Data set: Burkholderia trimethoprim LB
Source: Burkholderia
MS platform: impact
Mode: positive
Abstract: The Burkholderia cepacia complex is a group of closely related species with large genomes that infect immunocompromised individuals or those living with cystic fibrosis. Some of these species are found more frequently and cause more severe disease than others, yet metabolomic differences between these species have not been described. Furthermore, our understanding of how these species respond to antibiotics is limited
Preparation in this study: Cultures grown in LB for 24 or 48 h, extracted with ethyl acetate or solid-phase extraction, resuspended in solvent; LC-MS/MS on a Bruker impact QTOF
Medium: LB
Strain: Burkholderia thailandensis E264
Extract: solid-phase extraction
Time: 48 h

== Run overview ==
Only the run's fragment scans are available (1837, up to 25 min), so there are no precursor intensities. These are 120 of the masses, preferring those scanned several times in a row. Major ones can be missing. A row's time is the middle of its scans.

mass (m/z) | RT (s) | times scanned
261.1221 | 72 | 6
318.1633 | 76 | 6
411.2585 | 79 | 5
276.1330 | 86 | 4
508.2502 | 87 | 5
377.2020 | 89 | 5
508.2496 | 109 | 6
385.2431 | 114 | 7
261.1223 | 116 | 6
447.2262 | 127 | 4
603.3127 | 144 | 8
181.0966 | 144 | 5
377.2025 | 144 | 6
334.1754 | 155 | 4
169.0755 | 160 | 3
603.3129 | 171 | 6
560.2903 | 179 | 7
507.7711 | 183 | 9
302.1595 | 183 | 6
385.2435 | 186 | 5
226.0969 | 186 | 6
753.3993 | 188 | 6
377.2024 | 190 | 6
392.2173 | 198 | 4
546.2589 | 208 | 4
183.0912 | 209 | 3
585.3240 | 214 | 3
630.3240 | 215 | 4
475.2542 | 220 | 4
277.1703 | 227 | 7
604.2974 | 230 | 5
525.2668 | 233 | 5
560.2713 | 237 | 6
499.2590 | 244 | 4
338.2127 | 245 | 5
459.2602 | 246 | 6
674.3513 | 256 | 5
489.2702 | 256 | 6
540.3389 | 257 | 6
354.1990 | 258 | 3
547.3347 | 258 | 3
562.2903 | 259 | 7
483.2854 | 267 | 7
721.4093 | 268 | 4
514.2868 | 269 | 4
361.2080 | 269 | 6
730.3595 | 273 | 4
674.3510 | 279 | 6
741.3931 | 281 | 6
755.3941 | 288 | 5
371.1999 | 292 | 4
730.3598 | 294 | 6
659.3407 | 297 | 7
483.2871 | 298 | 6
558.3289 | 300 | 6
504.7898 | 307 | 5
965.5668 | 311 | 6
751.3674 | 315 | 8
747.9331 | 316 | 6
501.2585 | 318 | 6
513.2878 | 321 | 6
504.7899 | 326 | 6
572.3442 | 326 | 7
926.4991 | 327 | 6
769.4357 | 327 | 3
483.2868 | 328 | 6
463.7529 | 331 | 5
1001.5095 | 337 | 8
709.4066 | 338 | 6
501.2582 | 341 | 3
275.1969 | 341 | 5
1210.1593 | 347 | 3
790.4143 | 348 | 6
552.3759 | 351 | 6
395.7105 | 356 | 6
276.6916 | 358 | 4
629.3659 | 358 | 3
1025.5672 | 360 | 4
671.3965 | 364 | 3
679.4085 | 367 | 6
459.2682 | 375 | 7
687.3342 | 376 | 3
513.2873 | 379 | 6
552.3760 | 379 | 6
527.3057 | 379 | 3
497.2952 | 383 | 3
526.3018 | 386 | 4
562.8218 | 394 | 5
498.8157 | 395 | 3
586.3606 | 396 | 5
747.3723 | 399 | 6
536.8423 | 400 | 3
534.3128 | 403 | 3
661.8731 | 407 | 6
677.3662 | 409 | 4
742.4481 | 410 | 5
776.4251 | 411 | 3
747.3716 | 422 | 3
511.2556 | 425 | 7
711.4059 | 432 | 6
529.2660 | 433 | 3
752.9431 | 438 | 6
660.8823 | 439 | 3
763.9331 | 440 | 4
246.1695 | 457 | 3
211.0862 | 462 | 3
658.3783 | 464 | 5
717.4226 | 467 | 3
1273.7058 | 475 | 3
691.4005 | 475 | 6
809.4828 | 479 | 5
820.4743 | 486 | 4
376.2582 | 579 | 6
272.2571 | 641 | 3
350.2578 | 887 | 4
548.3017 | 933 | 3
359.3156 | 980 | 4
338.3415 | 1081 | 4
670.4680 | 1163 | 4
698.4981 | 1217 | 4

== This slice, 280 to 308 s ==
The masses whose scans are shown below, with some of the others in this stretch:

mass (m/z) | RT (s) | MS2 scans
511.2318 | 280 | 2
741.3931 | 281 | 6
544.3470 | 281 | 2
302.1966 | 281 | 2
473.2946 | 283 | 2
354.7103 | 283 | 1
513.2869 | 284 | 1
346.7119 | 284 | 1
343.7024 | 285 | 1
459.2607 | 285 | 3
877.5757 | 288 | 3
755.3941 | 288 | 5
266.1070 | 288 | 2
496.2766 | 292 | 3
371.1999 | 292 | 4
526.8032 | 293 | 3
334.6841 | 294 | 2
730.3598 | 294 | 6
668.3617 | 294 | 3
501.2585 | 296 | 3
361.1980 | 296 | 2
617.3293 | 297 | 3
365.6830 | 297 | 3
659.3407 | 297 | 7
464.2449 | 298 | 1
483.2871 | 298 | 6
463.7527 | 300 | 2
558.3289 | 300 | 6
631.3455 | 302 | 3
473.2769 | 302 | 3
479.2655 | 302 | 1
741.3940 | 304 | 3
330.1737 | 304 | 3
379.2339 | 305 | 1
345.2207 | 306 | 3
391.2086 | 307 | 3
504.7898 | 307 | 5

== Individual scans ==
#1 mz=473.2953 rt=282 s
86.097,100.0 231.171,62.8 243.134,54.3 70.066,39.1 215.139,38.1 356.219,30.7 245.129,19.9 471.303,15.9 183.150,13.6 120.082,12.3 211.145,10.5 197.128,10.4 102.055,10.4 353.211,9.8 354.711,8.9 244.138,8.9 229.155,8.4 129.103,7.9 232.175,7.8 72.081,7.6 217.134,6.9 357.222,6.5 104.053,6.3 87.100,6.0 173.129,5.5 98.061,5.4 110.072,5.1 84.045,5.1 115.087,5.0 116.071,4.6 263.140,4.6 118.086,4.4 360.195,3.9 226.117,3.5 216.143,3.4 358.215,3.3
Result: Ion C22H41N4O7+, likely [M+H]+ of C22H40N4O7; structure open.
Fragment ions:
m/z 70.066 C4H8N+
m/z 72.081 C4H10N+
m/z 84.045 C4H6NO+
m/z 86.097 C5H12N+
m/z 102.055 C4H8NO2+
m/z 110.072 C5H8N3+
m/z 115.087 C5H11N2O+
m/z 116.071 C5H10NO2+
m/z 118.086 C5H12NO2+
m/z 129.103 C6H13N2O+
m/z 173.129 C8H17N2O2+
m/z 197.128 C10H17N2O2+
m/z 215.139 C10H19N2O3+
m/z 217.134 C13H17N2O+
m/z 229.155 C11H21N2O3+
m/z 231.171 C11H23N2O3+
m/z 243.134 C11H19N2O4+
m/z 245.129 C14H17N2O2+

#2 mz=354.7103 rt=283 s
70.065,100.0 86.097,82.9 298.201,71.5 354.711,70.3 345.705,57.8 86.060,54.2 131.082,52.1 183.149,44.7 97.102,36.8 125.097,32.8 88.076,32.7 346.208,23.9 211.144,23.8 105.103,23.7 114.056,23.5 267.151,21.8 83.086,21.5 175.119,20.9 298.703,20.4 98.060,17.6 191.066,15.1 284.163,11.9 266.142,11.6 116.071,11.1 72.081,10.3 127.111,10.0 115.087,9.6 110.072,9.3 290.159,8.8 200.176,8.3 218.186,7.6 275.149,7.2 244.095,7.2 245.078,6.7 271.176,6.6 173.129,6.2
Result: Fragments with one fitting formula: 125.097 C8H13O+, 116.071 C5H10NO2+, 115.087 C5H11N2O+, 114.056 C5H8NO2+, 105.103 C4H13N2O+, 97.102 C7H13+, 88.076 C4H10NO+, 86.097 C5H12N+, 86.060 C4H8NO+, 83.086 C6H11+, 72.081 C4H10N+, 70.065 C4H8N+. Often a marker: 86.097 (leucine or isoleucine immonium), 70.065 (proline immonium); isomers are possible.

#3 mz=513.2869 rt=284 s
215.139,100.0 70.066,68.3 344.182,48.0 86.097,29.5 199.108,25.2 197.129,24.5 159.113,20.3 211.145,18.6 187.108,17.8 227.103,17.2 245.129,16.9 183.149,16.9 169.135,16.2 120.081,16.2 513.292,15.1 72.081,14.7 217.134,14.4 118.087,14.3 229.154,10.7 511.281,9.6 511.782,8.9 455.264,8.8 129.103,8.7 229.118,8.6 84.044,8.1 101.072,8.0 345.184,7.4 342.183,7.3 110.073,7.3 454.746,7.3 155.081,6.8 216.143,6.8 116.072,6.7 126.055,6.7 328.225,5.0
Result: Fragments with one fitting formula: 118.087 C5H12NO2+, 86.097 C5H12N+, 84.044 C4H6NO+, 72.081 C4H10N+, 70.066 C4H8N+. Often a marker: 86.097 (leucine or isoleucine immonium), 70.066 (proline immonium); isomers are possible.

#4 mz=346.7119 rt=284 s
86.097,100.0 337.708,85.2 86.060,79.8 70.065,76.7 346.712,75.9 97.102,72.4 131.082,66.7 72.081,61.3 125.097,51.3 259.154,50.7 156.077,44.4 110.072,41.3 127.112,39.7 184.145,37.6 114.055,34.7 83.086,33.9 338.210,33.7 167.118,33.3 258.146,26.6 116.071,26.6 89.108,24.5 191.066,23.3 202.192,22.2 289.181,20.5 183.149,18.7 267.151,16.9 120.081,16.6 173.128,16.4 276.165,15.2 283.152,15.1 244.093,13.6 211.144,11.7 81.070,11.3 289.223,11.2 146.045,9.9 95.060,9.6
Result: Fragments with one fitting formula: 125.097 C8H13O+, 116.071 C5H10NO2+, 114.055 C5H8NO2+, 97.102 C7H13+, 95.060 C5H7N2+, 89.108 C4H13N2+, 86.097 C5H12N+, 86.060 C4H8NO+, 83.086 C6H11+, 81.070 C6H9+, 72.081 C4H10N+, 70.065 C4H8N+. Often a marker: 86.097 (leucine or isoleucine immonium), 70.065 (proline immonium); isomers are possible.

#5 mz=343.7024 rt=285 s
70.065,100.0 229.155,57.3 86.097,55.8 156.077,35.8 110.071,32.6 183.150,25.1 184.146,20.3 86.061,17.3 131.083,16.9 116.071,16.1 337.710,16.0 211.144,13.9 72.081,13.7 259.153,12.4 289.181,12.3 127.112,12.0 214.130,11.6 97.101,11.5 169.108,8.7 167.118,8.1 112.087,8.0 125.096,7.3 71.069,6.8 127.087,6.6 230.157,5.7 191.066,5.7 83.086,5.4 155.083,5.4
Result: Fragments with one fitting formula: 127.087 C6H11N2O+, 116.071 C5H10NO2+, 97.101 C7H13+, 86.097 C5H12N+, 83.086 C6H11+, 72.081 C4H10N+, 70.065 C4H8N+. Often a marker: 86.097 (leucine or isoleucine immonium), 70.065 (proline immonium); isomers are possible.

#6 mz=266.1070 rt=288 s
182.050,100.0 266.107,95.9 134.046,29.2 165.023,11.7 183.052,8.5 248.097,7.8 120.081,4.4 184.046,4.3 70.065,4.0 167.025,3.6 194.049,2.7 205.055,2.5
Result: Likely CSc1nc(NCC=C(C)CO)c2[nH]cnc2n1 (C11H15N5OS, [M+H]+). Likely class: Imidazopyrimidines.
Fragment ions:
m/z 134.046 C5H4N5+
m/z 165.023 C6H5N4S+
m/z 182.050 C6H8N5S+ (C5H8O lost)
m/z 248.097 C11H14N5S+ (H2O lost)
m/z 266.107 C11H16N5OS+ precursor
Ranked candidates for C11H15N5OS [M+H]+:
CSc1nc(NCC=C(C)CO)c2[nH]cnc2n1 0.73
not listed 0.27

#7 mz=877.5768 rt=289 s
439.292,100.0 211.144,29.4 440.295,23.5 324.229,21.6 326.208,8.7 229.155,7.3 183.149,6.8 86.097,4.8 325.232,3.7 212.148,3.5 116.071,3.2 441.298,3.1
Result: Composition C44H77N8O10+; not identified further. Likely class: Polypeptides.
Fragment ions:
m/z 86.097 C5H12N+
m/z 229.155 C11H21N2O3+
m/z 324.229 C17H30N3O3+

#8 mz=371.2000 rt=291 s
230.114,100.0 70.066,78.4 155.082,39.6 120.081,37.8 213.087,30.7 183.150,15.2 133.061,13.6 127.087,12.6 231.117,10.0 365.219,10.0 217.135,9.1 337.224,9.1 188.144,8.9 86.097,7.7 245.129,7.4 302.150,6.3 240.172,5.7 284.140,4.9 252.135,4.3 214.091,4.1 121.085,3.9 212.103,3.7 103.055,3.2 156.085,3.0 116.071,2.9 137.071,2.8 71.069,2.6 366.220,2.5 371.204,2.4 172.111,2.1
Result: Fragments with one fitting formula: 127.087 C6H11N2O+, 86.097 C5H12N+, 70.066 C4H8N+. Often a marker: 70.066 (proline immonium); isomers are possible.

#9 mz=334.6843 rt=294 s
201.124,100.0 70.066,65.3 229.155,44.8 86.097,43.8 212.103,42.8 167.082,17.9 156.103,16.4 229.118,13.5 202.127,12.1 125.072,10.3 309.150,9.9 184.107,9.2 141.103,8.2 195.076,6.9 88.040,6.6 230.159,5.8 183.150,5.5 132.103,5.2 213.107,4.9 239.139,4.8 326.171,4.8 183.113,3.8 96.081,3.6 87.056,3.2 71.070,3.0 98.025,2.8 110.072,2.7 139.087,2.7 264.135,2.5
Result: Fragments with one fitting formula: 132.103 C6H14NO2+, 125.072 C6H9N2O+, 88.040 C3H6NO2+, 86.097 C5H12N+, 70.066 C4H8N+. Often a marker: 86.097 (leucine or isoleucine immonium), 70.066 (proline immonium); isomers are possible.

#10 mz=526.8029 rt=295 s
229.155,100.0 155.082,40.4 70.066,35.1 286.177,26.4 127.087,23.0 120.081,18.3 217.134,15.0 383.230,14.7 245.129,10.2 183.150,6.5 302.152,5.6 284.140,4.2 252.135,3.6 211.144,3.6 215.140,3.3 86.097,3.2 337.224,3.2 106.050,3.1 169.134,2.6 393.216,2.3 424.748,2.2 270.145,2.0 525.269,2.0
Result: Fragments with one fitting formula: 127.087 C6H11N2O+, 70.066 C4H8N+. Often a marker: 70.066 (proline immonium); isomers are possible.

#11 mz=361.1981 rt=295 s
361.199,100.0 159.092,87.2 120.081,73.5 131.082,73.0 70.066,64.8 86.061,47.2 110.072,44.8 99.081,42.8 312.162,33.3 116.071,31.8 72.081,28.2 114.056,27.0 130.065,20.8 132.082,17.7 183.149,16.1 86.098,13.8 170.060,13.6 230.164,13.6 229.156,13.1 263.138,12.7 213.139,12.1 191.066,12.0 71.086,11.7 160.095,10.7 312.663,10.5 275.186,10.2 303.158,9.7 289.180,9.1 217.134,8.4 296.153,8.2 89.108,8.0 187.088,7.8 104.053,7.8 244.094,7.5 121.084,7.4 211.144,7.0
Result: Best ion formula, uncertain: C16H29N2O7+. The call may need more than this one scan.
Fragment ions:
m/z 70.066 C4H8N+
m/z 71.086 C5H11+
m/z 72.081 C4H10N+
m/z 86.061 C4H8NO+
m/z 89.108 C4H13N2+
m/z 99.081 C6H11O+
m/z 114.056 C5H8NO2+
m/z 116.071 C5H10NO2+
m/z 130.065 C9H8N+
m/z 131.082 C5H11N2O2+
m/z 132.082 C9H10N+
m/z 159.092 C10H11N2+
m/z 170.060 C11H8NO+
m/z 187.088 C11H11N2O+
m/z 191.066 C6H11N2O5+
m/z 213.139 C14H17N2+
m/z 217.134 C13H17N2O+
m/z 229.156 C11H21N2O3+
m/z 263.138 C14H19N2O3+
m/z 275.186 C14H27O5+ (C2H2N2O2 lost)
m/z 361.199 C16H29N2O7+ precursor

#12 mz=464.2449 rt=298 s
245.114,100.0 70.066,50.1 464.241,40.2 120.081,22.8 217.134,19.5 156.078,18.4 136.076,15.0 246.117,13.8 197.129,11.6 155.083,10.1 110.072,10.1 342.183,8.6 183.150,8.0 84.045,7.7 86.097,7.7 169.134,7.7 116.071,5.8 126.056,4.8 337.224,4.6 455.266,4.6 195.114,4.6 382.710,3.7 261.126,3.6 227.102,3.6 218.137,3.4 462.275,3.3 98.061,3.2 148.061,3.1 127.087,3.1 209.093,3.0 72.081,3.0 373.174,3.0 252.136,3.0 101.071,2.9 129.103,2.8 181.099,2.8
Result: Fragments with one fitting formula: 169.134 C9H17N2O+, 116.071 C5H10NO2+, 86.097 C5H12N+, 84.045 C4H6NO+, 70.066 C4H8N+. Often a marker: 70.066 (proline immonium); isomers are possible.

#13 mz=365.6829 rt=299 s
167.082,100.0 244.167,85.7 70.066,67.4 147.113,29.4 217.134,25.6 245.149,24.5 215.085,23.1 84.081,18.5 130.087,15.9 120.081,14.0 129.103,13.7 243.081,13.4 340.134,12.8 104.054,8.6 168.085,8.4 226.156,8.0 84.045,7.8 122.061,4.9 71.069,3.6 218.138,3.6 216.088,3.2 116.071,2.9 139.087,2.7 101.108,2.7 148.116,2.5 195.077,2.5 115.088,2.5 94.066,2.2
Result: Fragments with one fitting formula: 130.087 C6H12NO2+, 129.103 C6H13N2O+, 84.081 C5H10N+, 84.045 C4H6NO+, 70.066 C4H8N+. Often a marker: 84.081 (lysine or pipecolate immonium), 70.066 (proline immonium); isomers are possible.

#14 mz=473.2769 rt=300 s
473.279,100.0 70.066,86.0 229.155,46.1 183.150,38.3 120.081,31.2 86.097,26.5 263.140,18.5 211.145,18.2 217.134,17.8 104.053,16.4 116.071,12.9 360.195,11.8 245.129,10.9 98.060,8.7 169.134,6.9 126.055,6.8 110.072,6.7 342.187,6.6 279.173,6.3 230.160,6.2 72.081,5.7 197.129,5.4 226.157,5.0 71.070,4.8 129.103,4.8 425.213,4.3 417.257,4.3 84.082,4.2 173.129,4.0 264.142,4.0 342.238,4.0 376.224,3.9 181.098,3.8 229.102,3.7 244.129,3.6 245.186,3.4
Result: Fragments with one fitting formula: 169.134 C9H17N2O+, 129.103 C6H13N2O+, 126.055 C6H8NO2+, 116.071 C5H10NO2+, 86.097 C5H12N+, 72.081 C4H10N+, 70.066 C4H8N+. Often a marker: 86.097 (leucine or isoleucine immonium), 70.066 (proline immonium); isomers are possible.

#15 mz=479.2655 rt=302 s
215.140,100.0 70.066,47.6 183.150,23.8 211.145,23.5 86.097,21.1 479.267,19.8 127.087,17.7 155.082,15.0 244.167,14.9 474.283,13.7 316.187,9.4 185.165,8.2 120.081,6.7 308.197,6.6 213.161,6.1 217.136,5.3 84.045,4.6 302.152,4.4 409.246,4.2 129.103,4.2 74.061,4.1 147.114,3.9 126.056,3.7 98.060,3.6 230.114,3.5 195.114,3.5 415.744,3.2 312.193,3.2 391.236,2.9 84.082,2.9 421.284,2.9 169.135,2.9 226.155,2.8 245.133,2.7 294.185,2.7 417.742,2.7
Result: Fragments with one fitting formula: 127.087 C6H11N2O+, 86.097 C5H12N+, 70.066 C4H8N+. Often a marker: 86.097 (leucine or isoleucine immonium), 70.066 (proline immonium); isomers are possible.

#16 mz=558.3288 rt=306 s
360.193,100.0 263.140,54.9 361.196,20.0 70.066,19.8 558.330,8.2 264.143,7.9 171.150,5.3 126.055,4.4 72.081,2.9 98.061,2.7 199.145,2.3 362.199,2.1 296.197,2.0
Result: [M+H]+ of C29H43N5O6; probably CC(C)C(N)C(=O)NC(C(=O)N1CCCC1C(=O)N1CCCC1C(=O)NC(Cc1ccccc1)C(=O)O)C(C)C or a near isomer. Likely class: Polypeptides.
Fragment ions:
m/z 70.066 C4H8N+
m/z 126.055 C6H8NO2+
m/z 171.150 C9H19N2O+
m/z 263.140 C14H19N2O3+
m/z 558.330 C29H44N5O6+ precursor

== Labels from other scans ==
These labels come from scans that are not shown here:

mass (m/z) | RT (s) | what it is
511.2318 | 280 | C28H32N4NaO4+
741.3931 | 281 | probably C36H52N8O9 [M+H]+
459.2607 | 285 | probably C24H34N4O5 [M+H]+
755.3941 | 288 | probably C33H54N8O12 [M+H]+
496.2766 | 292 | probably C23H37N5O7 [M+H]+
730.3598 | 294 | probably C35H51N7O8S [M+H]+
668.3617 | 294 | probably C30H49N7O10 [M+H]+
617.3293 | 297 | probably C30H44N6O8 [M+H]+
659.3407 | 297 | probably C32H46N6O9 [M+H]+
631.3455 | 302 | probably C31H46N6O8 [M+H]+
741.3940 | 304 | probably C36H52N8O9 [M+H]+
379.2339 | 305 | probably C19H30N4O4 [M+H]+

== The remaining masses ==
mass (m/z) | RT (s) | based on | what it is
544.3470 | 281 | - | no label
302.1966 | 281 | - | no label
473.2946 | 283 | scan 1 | probably C22H40N4O7 [M+H]+
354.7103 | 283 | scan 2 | no label
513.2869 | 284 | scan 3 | no label
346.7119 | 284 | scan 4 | no label
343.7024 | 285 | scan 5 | no label
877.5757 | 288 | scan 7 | C44H77N8O10+
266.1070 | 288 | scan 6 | likely CSc1nc(NCC=C(C)CO)c2[nH]cnc2n1, C11H15N5OS [M+H]+
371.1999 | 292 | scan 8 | no label
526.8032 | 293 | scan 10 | no label
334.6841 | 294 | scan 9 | no label
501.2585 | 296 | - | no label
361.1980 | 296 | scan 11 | tentatively C16H29N2O7+
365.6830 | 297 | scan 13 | no label
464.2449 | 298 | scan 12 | no label
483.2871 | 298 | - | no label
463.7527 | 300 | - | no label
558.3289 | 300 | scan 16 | likely CC(C)C(N)C(=O)NC(C(=O)N1CCCC1C(=O)N1CCCC1C(=O)NC(Cc1ccccc1)C(=O)O)C(C)C or an isomer, C29H43N5O6 [M+H]+
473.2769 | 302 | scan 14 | no label
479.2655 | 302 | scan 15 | no label
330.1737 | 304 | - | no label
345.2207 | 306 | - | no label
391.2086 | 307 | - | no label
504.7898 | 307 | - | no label